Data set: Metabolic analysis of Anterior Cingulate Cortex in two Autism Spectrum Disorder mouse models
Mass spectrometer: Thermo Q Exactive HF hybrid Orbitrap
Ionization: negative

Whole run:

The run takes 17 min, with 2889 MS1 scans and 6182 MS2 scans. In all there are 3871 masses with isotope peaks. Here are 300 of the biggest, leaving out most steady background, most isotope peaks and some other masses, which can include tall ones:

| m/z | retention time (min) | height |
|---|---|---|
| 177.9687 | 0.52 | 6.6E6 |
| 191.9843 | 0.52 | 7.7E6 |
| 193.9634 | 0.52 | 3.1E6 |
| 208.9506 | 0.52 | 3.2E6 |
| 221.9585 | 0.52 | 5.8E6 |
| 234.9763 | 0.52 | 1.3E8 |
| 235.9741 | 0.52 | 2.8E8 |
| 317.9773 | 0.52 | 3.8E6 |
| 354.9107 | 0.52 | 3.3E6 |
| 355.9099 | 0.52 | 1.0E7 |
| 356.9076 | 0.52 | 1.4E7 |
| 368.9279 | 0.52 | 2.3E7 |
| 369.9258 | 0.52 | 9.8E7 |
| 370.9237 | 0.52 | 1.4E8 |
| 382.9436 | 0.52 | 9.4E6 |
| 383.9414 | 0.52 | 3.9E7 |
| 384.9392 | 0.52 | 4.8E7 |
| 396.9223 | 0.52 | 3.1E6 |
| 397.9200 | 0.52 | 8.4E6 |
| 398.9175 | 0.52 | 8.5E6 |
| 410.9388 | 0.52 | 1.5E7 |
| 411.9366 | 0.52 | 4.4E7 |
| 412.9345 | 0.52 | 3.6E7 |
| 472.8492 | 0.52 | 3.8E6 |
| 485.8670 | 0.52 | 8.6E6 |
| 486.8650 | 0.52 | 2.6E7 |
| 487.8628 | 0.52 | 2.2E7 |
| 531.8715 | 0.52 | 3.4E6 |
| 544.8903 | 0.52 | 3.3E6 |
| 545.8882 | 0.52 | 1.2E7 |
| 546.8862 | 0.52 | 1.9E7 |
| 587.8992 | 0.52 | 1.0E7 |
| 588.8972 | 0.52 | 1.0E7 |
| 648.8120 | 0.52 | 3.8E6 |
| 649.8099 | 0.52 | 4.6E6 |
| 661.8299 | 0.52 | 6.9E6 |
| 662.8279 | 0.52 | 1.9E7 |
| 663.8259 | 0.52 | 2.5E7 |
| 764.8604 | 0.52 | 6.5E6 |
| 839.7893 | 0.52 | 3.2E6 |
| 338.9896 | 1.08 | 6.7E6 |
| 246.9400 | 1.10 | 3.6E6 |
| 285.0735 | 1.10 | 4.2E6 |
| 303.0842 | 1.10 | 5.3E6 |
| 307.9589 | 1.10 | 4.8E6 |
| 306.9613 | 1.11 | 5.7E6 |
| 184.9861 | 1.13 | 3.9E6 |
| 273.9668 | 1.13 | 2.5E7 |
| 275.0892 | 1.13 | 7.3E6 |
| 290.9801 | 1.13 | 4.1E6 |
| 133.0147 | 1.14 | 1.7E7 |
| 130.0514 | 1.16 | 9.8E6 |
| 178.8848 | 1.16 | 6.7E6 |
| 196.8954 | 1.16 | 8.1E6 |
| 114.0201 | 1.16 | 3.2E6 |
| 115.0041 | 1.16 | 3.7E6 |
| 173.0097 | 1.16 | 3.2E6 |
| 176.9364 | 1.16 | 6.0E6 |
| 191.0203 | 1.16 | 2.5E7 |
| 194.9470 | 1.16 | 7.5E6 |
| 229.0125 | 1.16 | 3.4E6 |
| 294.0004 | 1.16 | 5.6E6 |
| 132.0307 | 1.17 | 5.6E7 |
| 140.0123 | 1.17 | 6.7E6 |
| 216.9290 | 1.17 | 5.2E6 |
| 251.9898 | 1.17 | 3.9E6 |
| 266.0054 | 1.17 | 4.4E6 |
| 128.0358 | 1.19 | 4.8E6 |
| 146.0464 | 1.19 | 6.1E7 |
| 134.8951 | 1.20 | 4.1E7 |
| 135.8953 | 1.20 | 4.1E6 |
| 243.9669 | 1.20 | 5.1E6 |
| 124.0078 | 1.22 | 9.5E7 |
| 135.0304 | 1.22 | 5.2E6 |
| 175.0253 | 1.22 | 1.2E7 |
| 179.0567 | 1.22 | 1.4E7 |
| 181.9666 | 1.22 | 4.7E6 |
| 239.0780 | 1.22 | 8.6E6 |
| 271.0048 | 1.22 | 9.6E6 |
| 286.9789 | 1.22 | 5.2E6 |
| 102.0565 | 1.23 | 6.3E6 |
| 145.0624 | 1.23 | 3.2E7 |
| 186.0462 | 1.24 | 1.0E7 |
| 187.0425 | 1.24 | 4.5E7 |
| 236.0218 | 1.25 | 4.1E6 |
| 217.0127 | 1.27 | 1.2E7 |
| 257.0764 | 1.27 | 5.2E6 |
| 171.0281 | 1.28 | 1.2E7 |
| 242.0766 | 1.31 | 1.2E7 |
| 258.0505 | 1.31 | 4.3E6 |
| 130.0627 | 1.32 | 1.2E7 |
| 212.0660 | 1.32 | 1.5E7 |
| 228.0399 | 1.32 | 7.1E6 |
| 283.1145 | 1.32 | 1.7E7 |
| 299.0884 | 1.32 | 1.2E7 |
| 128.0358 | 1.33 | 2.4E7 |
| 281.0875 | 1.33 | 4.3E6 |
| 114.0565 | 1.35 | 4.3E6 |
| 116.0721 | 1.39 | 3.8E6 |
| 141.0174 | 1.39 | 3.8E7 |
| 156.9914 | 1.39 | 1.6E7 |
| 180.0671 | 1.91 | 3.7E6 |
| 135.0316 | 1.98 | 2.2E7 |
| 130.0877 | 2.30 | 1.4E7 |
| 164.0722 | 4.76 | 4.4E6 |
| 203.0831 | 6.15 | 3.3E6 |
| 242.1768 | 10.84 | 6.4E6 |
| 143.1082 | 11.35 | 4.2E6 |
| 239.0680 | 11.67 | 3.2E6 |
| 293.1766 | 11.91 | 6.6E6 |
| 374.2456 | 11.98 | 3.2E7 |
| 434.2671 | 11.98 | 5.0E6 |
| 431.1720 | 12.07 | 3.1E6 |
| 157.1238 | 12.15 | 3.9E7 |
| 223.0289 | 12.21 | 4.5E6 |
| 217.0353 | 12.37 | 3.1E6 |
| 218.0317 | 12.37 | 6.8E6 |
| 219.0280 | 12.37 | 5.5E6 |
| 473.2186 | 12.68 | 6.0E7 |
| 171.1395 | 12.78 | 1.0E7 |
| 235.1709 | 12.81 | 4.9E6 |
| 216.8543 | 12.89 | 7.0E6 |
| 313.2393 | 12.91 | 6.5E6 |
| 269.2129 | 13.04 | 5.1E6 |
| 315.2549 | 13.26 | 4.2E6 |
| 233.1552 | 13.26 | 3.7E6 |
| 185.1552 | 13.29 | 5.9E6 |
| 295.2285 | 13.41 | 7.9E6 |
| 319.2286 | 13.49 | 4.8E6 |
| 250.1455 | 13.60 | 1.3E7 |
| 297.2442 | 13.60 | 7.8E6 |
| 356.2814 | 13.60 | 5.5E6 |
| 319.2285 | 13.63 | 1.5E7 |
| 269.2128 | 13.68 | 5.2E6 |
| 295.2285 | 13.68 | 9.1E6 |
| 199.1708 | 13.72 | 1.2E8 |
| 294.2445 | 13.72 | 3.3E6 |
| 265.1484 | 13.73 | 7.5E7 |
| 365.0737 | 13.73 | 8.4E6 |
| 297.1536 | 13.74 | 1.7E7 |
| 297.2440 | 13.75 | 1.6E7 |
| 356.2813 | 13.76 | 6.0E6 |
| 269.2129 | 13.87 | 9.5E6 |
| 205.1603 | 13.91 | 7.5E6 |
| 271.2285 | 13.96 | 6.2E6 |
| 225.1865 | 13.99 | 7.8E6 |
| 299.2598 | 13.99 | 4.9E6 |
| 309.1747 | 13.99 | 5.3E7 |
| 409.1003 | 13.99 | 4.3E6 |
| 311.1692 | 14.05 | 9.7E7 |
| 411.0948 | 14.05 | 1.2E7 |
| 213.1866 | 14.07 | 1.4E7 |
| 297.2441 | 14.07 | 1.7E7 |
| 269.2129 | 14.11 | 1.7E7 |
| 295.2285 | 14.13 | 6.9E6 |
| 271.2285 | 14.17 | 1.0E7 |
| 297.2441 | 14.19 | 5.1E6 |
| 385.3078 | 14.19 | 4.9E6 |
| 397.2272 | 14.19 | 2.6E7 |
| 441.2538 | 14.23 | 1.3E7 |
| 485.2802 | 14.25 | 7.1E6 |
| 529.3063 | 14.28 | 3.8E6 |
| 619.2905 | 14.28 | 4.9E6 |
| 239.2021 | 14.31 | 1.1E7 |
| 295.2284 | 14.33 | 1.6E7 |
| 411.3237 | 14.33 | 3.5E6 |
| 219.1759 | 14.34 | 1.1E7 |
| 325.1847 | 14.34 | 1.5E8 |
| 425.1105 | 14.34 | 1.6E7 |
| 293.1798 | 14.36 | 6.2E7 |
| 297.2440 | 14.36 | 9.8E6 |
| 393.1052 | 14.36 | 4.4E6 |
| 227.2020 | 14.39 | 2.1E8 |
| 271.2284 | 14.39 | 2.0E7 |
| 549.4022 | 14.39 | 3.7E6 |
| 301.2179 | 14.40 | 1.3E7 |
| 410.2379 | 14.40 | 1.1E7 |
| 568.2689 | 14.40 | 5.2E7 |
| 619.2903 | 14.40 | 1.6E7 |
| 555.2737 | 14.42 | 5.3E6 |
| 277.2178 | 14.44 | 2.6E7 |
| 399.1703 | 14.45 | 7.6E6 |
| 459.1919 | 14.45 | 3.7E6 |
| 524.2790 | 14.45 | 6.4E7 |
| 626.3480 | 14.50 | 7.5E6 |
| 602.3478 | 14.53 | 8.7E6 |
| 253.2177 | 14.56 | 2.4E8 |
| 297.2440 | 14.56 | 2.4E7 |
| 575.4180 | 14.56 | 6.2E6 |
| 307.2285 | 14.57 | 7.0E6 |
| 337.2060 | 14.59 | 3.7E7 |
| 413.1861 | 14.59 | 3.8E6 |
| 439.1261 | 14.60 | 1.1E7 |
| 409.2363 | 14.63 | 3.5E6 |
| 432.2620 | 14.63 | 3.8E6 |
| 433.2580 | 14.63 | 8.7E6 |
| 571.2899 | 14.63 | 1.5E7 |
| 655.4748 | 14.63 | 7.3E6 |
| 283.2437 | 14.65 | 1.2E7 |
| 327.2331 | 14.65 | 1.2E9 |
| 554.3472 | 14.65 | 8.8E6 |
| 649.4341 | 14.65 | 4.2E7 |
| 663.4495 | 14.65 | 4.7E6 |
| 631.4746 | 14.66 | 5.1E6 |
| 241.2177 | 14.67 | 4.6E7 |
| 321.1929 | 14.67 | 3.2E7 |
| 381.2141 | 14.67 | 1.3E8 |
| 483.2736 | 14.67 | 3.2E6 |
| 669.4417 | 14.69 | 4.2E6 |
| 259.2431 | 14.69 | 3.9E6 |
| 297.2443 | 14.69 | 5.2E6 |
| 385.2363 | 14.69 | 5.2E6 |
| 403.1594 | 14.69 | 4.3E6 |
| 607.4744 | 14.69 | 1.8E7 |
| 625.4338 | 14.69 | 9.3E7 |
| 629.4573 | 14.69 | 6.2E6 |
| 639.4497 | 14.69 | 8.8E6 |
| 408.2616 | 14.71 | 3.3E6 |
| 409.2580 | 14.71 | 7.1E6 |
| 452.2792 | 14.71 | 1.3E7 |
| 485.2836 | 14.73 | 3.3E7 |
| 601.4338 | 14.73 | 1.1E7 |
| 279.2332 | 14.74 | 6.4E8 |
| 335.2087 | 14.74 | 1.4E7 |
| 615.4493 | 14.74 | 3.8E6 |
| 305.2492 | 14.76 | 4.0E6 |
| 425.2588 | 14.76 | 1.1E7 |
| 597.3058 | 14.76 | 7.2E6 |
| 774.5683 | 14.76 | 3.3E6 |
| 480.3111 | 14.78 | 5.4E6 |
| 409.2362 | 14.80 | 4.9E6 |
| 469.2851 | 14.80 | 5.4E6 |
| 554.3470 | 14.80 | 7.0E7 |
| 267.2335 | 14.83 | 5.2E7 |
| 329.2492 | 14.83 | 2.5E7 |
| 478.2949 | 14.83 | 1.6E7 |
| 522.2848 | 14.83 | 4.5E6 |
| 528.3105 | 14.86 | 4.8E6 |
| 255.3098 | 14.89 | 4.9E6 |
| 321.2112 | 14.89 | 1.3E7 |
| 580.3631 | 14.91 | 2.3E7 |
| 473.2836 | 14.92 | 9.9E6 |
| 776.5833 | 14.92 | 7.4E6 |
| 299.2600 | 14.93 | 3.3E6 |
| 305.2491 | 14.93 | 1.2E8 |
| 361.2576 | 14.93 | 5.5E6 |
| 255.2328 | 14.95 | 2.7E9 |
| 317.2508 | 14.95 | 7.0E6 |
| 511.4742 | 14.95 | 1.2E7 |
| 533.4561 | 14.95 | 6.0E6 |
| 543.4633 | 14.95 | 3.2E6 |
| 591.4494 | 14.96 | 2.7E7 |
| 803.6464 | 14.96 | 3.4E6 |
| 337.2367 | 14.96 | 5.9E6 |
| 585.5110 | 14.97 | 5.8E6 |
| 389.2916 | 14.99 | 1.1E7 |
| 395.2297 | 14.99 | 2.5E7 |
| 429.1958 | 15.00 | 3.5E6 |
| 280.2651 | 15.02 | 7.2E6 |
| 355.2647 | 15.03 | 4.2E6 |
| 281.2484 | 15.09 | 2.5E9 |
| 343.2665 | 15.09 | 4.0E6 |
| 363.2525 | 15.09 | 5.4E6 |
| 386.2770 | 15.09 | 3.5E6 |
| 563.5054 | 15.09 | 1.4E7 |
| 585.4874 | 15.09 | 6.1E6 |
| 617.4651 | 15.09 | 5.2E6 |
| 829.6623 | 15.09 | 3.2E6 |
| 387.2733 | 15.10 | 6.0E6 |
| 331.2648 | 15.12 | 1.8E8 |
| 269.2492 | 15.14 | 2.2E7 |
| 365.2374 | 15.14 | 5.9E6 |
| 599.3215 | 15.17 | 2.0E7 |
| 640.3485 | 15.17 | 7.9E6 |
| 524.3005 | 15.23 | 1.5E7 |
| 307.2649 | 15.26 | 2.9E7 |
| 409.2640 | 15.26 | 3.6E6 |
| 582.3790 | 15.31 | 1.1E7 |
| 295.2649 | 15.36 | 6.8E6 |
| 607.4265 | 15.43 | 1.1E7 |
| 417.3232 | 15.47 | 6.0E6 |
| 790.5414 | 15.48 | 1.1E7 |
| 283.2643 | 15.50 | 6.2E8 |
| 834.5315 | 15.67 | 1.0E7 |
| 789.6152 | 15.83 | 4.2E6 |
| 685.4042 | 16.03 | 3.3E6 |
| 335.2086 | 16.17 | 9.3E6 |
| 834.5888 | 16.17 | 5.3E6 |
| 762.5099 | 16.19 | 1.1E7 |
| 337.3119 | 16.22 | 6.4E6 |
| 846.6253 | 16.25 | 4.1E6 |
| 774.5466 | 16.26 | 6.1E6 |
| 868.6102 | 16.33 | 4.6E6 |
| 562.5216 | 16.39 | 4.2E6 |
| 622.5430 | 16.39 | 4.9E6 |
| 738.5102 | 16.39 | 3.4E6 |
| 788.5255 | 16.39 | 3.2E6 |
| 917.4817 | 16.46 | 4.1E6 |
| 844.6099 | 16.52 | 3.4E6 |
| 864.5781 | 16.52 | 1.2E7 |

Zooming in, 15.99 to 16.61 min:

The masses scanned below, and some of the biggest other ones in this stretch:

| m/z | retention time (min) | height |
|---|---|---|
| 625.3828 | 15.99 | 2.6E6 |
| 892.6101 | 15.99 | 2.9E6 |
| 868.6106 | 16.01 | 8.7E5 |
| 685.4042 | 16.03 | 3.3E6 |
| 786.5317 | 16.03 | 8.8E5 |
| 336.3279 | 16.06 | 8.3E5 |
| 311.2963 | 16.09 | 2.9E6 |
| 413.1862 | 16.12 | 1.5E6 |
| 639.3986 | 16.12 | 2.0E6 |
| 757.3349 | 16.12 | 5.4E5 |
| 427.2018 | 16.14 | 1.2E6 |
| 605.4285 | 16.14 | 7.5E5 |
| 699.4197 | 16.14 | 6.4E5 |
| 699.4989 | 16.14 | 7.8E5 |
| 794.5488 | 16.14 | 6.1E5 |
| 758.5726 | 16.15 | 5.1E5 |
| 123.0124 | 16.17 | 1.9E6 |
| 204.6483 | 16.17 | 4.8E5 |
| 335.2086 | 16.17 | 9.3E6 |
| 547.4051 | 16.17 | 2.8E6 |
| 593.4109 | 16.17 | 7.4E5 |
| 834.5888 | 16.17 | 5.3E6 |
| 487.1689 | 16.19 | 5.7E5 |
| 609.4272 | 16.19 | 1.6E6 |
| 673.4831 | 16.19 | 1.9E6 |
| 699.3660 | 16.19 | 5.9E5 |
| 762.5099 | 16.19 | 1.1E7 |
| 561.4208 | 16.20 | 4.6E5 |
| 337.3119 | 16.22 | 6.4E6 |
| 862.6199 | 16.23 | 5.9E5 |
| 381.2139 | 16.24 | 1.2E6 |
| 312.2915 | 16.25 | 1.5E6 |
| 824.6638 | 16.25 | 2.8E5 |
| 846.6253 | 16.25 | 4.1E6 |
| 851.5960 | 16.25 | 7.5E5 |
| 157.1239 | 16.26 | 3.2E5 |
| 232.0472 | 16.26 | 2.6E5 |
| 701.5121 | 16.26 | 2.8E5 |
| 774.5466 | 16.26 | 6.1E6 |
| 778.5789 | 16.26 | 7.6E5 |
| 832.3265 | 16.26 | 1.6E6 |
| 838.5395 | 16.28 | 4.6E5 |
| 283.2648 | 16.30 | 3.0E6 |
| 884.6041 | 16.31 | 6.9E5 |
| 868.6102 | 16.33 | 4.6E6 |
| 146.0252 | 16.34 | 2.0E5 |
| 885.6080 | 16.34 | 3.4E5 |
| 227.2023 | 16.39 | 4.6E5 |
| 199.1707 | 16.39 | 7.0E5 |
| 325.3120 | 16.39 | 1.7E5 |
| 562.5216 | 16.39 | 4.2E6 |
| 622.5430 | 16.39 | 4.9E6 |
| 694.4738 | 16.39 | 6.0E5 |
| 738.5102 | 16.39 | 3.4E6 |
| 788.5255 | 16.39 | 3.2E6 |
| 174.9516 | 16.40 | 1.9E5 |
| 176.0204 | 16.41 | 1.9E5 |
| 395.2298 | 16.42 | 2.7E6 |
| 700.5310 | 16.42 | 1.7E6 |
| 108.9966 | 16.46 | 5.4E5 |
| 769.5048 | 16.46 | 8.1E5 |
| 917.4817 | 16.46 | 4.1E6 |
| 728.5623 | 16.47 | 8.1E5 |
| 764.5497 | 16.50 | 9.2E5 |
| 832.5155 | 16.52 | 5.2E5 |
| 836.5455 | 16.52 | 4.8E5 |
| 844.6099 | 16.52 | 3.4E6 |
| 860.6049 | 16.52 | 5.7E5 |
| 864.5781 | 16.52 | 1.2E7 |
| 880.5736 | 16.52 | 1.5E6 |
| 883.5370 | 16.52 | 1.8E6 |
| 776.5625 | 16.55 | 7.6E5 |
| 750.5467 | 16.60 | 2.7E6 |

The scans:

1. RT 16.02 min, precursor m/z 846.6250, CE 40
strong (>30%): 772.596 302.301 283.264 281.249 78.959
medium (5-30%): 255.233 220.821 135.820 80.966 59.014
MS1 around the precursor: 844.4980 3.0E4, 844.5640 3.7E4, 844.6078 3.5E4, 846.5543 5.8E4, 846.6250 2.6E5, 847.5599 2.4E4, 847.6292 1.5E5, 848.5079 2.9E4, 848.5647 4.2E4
C46H89NO10P-; most likely C44H86NO8P as [M+CH3COO]-. No structure assigned. Likely class: Glycerophospholipids.
Annotated peaks:
- 283.264: C18H35O2-
- 281.249: C18H33O2-
- 78.959: O3P-
- 59.014: C2H3O2-

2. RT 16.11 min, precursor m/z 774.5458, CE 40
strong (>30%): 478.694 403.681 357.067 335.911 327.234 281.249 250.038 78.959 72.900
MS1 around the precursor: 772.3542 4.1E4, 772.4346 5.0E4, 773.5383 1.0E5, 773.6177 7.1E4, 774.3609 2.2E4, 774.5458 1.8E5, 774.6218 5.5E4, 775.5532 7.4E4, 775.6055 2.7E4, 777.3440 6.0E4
Best ion formula, uncertain: C45H77NO7P-.

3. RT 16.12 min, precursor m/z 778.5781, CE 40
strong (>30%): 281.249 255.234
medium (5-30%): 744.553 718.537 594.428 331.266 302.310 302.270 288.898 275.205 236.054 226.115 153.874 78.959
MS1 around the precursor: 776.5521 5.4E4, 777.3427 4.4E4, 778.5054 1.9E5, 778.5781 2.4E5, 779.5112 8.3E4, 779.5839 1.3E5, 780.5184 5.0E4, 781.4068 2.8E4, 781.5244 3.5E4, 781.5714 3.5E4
C45H81NO7P-; most likely C45H82NO7P as [M-H]-. No structure assigned. Likely class: Glycerophospholipids. This scan alone may not settle the call.
Annotated peaks:
- 331.266: C22H35O2-
- 302.270: C17H36NO3-
- 281.249: C18H33O2-
- 255.234: C16H31O2-
- 78.959: O3P-

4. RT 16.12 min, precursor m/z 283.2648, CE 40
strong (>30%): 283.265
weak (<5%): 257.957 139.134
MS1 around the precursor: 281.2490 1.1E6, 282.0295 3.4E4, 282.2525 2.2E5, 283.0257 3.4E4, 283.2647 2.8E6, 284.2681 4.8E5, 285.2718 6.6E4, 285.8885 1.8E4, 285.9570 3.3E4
Best ion formula, uncertain: C18H35O2-. This scan alone may not settle the call.

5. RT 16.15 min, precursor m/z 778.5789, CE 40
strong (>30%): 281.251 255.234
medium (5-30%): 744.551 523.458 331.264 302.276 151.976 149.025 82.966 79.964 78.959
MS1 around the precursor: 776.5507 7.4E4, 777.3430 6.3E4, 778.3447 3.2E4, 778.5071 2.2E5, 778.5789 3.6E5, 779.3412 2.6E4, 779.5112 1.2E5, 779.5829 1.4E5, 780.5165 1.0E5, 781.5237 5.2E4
C45H81NO7P-; most likely C45H82NO7P as [M-H]-. No structure assigned. Likely class: Glycerophospholipids. This scan alone may not settle the call.
Annotated peaks:
- 331.264: C22H35O2-
- 255.234: C16H31O2-
- 151.976: C2H3NO5P-
- 149.025: C8H5O3-
- 78.959: O3P-

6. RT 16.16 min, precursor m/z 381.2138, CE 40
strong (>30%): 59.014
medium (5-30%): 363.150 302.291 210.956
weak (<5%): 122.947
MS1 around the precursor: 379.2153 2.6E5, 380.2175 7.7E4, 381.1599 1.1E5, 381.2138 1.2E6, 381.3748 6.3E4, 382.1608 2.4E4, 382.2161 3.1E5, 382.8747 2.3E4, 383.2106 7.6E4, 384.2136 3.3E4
Ranked ion formulas (unconfirmed): C17H33O9- 0.29.

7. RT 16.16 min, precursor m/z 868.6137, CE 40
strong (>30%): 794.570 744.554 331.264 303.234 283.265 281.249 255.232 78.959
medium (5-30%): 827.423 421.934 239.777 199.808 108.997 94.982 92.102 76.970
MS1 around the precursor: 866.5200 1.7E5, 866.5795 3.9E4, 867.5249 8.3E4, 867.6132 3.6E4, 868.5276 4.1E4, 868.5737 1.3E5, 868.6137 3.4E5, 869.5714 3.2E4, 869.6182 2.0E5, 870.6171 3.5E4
Appears at about the same time as scan 1, and the two masses fit one molecule, C44H86NO8P, as [M+CH3COO]- there and [M-H+CH3COONa]- here. From this scan alone: Best ion formula, uncertain: C48H87NO10P-. Likely class: Glycerophospholipids.
Annotated peaks:
- 794.570: C45H81NO8P- loss of C3H6O2
- 303.234: C20H31O2-
- 283.265: C18H35O2-
- 281.249: C18H33O2-
- 78.959: O3P-

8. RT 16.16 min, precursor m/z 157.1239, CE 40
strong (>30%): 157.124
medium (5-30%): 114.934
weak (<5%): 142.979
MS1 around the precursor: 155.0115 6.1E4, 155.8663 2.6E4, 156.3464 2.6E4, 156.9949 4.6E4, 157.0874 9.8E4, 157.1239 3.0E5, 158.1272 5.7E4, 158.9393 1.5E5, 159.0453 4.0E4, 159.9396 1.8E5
The ion is C9H17O2-. This scan alone may not settle the call.

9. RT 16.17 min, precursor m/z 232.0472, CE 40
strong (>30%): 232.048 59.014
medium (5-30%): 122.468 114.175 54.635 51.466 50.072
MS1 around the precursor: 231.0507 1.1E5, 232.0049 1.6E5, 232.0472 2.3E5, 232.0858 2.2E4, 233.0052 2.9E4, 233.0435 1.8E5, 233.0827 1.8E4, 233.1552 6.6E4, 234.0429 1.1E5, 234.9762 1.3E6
Best ion formula, uncertain: C8H10NO7-. This scan alone may not settle the call.
Annotated peaks:
- 232.048: precursor
- 59.014: C2H3O2-
Structure candidates for C8H11NO7 [M-H]-, most likely first:
- 2,3-diacetyloxy-4-amino-4-oxobutanoic acid, CC(=O)OC(C(N)=O)C(OC(C)=O)C(=O)O 17%
- CC(=O)OC1COC2C(O[N+](=O)[O-])COC12 4%
- none of these 79%

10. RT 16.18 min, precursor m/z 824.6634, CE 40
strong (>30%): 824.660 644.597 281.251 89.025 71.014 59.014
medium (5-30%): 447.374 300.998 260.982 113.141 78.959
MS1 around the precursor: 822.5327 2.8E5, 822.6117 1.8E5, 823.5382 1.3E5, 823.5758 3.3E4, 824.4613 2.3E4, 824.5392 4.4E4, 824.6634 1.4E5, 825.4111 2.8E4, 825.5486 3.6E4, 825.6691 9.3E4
A weak lead: HexCer 42:2;O3, C48H91NO9, [M-H]-. This scan alone may not settle the call.
Annotated peaks:
- 824.660: precursor
- 447.374: C28H49NO3-•
- 89.025: C3H5O3-
- 71.014: C3H3O2-
- 59.014: C2H3O2-

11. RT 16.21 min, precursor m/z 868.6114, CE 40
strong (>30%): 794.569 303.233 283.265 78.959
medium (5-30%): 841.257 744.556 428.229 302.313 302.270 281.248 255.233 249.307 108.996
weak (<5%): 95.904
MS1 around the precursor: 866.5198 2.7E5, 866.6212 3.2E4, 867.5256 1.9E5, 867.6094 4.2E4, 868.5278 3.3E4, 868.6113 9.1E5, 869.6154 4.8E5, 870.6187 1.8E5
Appears at about the same time as scan 1, and the two masses fit one molecule, C44H86NO8P, as [M+CH3COO]- there and [M-H+CH3COONa]- here. From this scan alone: Level 3: PC 18:0_20:4 | C46H84NO8P | [M+CH3COO]-.
Annotated peaks:
- 744.556: C41H79NO8P-
- 303.233: C20H31O2-
- 302.270: C17H36NO3-
- 283.265: C18H35O2-
- 255.233: C16H31O2-
- 78.959: O3P-

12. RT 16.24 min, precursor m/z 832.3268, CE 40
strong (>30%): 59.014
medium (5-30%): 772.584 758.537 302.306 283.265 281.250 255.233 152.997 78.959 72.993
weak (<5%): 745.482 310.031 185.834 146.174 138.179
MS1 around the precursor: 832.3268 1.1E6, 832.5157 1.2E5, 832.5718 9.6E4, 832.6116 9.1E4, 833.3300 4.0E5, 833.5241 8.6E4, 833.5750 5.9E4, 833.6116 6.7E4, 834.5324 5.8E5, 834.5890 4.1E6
No annotation.

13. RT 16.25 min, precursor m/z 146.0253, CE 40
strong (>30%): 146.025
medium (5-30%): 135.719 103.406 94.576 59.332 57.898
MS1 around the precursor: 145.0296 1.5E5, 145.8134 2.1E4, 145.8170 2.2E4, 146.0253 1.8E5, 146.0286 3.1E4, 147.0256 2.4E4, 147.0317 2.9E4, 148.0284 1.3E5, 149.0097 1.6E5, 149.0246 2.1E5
Best ion formula, uncertain: C8H4NO2-. This scan alone may not settle the call.

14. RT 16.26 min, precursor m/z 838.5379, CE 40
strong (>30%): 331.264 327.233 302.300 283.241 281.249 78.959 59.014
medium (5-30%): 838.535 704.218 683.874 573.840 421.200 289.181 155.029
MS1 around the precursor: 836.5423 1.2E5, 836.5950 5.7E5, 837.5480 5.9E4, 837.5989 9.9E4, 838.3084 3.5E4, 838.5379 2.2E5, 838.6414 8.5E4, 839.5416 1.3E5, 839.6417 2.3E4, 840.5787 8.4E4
Best ion formula, uncertain: C49H77NO8P-.
Annotated peaks:
- 838.535: precursor
- 421.200: C19H34O8P-
- 331.264: C22H35O2-
- 327.233: C22H31O2-
- 289.181: C18H25O3-
- 281.249: C18H33O2-
- 78.959: O3P-
- 59.014: C2H3O2-

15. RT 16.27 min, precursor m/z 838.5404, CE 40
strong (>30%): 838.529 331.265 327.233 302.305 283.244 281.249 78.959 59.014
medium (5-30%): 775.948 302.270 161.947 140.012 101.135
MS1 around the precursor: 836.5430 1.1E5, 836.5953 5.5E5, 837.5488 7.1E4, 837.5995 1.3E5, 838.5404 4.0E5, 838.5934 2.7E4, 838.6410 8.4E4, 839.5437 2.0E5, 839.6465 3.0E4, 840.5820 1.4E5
Level 3: PE 22:4_22:6 | C49H78NO8P | [M-H]-.
Annotated peaks:
- 331.265: C22H35O2-
- 327.233: C22H31O2-
- 283.244: C21H31-
- 281.249: C18H33O2-
- 140.012: C2H7NO4P-
- 78.959: O3P-
- 59.014: C2H3O2-

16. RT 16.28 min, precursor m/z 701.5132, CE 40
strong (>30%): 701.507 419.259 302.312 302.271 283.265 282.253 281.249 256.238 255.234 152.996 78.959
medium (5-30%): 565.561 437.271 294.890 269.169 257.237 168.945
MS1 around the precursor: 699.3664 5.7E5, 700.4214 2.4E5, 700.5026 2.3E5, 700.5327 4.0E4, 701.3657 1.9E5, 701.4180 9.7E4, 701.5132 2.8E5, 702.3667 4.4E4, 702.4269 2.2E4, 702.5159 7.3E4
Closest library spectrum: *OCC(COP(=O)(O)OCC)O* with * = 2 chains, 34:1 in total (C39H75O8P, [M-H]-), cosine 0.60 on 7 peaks; too weak to name it. The spectrum may be mixed.

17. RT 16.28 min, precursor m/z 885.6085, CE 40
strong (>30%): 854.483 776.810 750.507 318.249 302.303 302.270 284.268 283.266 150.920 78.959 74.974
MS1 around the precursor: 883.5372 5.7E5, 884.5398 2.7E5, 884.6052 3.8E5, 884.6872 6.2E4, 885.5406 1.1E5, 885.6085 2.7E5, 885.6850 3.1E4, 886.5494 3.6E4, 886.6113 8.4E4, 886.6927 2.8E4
Best ion formula, uncertain: C48H87NO11P-. The selected precursor is its M+1 isotope peak.

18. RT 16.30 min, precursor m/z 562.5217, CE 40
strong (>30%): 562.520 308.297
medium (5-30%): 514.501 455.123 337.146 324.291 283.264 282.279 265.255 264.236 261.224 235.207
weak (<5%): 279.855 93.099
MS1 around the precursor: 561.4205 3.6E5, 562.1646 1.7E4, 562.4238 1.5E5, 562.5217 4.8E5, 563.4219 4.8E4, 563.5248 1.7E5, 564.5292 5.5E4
C36H68NO3-; most likely C36H69NO3 as [M-H]-. No structure assigned.
Annotated peaks:
- 562.520: precursor
- 514.501: C35H64NO- loss of CH4O2
- 324.291: C20H38NO2-
- 308.297: C20H38NO-
- 265.255: C18H33O-
- 235.207: C16H27O-

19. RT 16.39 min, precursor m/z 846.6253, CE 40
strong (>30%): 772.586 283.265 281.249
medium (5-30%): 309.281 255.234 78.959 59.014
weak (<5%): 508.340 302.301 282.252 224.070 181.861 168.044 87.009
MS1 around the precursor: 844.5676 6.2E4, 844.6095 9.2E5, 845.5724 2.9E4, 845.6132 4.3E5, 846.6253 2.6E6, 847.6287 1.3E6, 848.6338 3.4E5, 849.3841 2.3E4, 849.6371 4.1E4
PC 18:0_18:1, C44H86NO8P, [M+CH3COO]-; phosphatidylcholine by its class-specific fragments.
Annotated peaks:
- 772.586: C43H83NO8P- loss of C3H6O2
- 309.281: C20H37O2-
- 283.265: C18H35O2-
- 281.249: C18H33O2-
- 255.234: C16H31O2-
- 78.959: O3P-
- 59.014: C2H3O2-

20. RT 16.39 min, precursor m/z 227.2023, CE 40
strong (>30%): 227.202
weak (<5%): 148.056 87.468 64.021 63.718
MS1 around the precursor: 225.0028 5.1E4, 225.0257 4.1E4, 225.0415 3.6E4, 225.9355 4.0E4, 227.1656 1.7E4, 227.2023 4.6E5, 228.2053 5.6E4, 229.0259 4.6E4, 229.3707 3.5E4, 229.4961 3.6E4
Best ion formula, uncertain: C14H27O2-. This scan alone may not settle the call.

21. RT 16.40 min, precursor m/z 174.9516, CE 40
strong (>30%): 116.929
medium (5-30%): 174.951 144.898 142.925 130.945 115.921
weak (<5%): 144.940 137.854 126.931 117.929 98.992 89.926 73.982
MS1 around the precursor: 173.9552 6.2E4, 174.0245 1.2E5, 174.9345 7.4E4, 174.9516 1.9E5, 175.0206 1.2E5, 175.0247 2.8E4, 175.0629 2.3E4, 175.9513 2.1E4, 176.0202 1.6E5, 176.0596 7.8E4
Reads as inorganic or metal-containing ion. The spectrum may be mixed.

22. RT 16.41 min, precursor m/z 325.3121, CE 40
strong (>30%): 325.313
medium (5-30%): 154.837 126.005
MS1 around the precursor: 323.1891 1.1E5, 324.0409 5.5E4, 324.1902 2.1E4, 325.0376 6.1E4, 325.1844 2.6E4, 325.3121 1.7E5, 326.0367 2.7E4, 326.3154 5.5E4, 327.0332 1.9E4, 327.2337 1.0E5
Best ion formula, uncertain: C21H41O2-. This scan alone may not settle the call.

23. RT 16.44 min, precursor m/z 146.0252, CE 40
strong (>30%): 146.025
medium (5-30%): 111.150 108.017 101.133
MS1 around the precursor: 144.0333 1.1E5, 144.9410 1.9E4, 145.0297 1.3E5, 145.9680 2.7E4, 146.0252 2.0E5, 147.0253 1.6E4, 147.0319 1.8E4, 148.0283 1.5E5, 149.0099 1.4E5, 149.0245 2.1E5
C8H4NO2-; most likely C8H5NO2 as [M-H]-. No structure assigned.

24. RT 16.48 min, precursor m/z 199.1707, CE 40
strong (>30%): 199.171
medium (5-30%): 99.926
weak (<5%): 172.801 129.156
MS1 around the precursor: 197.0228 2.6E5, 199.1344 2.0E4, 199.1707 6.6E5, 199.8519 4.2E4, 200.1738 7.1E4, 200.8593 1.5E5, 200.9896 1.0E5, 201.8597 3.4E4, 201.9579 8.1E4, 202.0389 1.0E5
Best ion formula, uncertain: C12H23O2-.

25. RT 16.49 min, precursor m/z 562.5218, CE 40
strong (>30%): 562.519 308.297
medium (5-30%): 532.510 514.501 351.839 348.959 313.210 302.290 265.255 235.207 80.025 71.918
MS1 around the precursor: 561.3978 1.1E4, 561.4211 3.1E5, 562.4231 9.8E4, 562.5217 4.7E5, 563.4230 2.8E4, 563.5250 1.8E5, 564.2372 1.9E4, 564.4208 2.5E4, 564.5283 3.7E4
C36H68NO3-; most likely C36H69NO3 as [M-H]-. No structure assigned. Likely class: Fatty Acyls.
Annotated peaks:
- 562.519: precursor
- 532.510: C35H66NO2- loss of CH2O
- 514.501: C35H64NO- loss of CH4O2
- 308.297: C20H38NO-
- 265.255: C18H33O-
- 235.207: C16H27O-

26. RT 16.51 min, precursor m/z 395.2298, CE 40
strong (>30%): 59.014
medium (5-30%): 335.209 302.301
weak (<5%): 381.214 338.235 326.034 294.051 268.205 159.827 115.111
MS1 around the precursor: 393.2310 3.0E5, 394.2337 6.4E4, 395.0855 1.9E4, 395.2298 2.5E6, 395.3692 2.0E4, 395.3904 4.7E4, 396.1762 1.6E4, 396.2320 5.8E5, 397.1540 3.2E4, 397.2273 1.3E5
Ranked ion formulas (unconfirmed): C18H35O9- 0.80. Assuming C18H35O9-: fragment formulas: 381.214 C17H33O9-, 335.209 C16H31O7-, 59.014 C2H3O2-.

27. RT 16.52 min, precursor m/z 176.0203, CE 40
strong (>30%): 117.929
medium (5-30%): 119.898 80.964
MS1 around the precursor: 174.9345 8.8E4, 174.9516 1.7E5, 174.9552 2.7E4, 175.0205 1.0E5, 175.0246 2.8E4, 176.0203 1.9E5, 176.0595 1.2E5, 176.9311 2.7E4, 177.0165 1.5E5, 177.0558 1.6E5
Reads as inorganic or metal-containing ion. This scan alone may not settle the call.

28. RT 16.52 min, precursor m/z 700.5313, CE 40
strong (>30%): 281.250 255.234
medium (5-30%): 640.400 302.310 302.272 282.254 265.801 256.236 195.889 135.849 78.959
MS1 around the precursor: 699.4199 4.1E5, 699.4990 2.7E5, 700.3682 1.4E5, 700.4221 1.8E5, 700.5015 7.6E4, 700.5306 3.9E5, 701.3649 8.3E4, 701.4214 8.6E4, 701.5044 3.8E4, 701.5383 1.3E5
C39H75NO7P-; most likely C39H76NO7P as [M-H]-. No structure assigned.
Annotated peaks:
- 302.272: C17H36NO3-
- 281.250: C18H33O2-
- 255.234: C16H31O2-
- 78.959: O3P-

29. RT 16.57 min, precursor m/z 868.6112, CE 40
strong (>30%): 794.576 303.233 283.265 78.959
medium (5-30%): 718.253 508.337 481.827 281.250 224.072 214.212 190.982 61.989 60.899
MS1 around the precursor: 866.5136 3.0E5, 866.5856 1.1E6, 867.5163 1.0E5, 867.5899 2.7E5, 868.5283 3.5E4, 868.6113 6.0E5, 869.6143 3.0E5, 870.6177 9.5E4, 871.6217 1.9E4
Elutes with scan 19, and the two masses fit one molecule, C44H86NO8P, as [M+CH3COO]- there and [M-H+CH3COONa]- here. From this scan alone: The fragments point to phosphatidylcholine: PC 18:0_20:4, C46H84NO8P, [M+CH3COO]-. Chain lengths come from the fragments; sn-positions and double-bond positions are open.
Annotated peaks:
- 303.233: C20H31O2-
- 283.265: C18H35O2-
- 281.250: C18H33O2-
- 224.072: C14H10NO2-
- 78.959: O3P-

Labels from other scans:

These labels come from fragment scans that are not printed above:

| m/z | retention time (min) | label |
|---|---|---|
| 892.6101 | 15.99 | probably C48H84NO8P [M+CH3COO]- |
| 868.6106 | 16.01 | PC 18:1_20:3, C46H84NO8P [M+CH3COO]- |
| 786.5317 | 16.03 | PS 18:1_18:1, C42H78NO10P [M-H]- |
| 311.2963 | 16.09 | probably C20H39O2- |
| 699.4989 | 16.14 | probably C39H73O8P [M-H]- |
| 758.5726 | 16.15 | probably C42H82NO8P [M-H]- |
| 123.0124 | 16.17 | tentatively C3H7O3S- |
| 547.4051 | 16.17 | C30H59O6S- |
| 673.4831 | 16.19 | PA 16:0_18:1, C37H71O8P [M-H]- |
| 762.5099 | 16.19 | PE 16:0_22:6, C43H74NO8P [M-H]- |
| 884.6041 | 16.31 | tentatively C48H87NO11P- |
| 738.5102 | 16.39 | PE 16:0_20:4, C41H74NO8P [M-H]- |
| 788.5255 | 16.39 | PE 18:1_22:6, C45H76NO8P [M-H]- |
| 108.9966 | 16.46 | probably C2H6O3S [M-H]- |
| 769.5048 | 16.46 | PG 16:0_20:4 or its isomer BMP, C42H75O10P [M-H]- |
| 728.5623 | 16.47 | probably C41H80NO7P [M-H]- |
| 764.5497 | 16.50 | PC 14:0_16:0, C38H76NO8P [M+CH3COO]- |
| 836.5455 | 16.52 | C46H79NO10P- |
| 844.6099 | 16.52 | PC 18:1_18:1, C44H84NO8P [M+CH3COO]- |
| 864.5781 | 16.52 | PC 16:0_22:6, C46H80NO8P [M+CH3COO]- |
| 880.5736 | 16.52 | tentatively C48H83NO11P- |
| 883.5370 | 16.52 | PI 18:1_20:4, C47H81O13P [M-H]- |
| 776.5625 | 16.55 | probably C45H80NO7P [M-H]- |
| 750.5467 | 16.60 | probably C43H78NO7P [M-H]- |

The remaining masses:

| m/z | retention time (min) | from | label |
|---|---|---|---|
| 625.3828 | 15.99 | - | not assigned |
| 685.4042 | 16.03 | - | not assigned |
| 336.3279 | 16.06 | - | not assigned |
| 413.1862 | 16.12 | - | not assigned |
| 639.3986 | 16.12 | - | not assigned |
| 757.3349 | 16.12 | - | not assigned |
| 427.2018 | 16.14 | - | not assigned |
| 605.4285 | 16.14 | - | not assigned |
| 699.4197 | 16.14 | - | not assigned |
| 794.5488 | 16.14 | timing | probably [M+Cl]- of the molecule that gives 758.5726 (C42H82NO8P) |
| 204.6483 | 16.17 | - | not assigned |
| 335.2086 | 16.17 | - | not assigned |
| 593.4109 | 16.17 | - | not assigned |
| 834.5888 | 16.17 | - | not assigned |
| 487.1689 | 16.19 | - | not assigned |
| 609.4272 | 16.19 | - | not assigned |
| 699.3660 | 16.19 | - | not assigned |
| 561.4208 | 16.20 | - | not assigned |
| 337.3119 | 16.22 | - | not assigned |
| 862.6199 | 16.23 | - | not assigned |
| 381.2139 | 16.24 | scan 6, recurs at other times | not assigned (perhaps background, or a peak's tail) |
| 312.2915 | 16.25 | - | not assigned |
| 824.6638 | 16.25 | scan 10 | tentatively HexCer 42:2;O3, C48H91NO9 [M-H]- |
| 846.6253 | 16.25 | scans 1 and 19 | PC 18:0_18:1, C44H86NO8P [M+CH3COO]- |
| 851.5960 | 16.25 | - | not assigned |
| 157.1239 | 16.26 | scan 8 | probably C9H17O2- |
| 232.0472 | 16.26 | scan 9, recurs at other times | tentatively C8H10NO7- (perhaps background, or a peak's tail) |
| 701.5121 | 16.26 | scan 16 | not assigned |
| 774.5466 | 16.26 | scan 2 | tentatively C45H77NO7P- |
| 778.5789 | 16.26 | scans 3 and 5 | probably C45H82NO7P [M-H]- |
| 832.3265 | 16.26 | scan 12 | not assigned |
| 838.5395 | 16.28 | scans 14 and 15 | PE 22:4_22:6, C49H78NO8P [M-H]- |
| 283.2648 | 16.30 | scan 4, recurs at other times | tentatively C18H35O2- (perhaps background, or a peak's tail) |
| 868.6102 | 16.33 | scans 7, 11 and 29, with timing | PC 18:0_20:4, C46H84NO8P [M+CH3COO]-, though it may just be [M-H+CH3COONa]- of the molecule that gives 846.6253 (PC 18:0_18:1) |
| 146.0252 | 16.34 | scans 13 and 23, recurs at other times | probably C8H5NO2 [M-H]- (perhaps background, or a peak's tail) |
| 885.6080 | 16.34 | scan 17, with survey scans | probably an isotope peak of 884.6041 |
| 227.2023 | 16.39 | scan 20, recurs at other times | tentatively C14H27O2- (perhaps background, or a peak's tail) |
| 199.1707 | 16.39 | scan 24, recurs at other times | tentatively C12H23O2- (perhaps background, or a peak's tail) |
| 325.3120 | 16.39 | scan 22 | tentatively C21H41O2- |
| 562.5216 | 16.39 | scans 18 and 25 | probably C36H69NO3 [M-H]- |
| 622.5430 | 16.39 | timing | probably [M+CH3COO]- of the molecule that gives 562.5216 (C36H69NO3) |
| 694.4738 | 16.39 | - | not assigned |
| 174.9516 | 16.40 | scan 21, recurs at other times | probably an inorganic or metal-containing ion (perhaps background, or a peak's tail) |
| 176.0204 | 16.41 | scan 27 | probably an inorganic or metal-containing ion |
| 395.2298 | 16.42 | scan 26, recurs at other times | not assigned (perhaps background, or a peak's tail) |
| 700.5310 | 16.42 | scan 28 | probably C39H76NO7P [M-H]- |
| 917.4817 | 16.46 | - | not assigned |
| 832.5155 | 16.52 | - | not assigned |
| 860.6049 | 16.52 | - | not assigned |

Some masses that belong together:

- At 16.15 min, 2 masses probably come from one molecule, C42H82NO8P: 758.5726 [M-H]- and 794.5488 [M+Cl]-.
- At 16.39 min, 2 masses probably come from one molecule, C36H69NO3: 562.5216 [M-H]- and 622.5430 [M+CH3COO]-.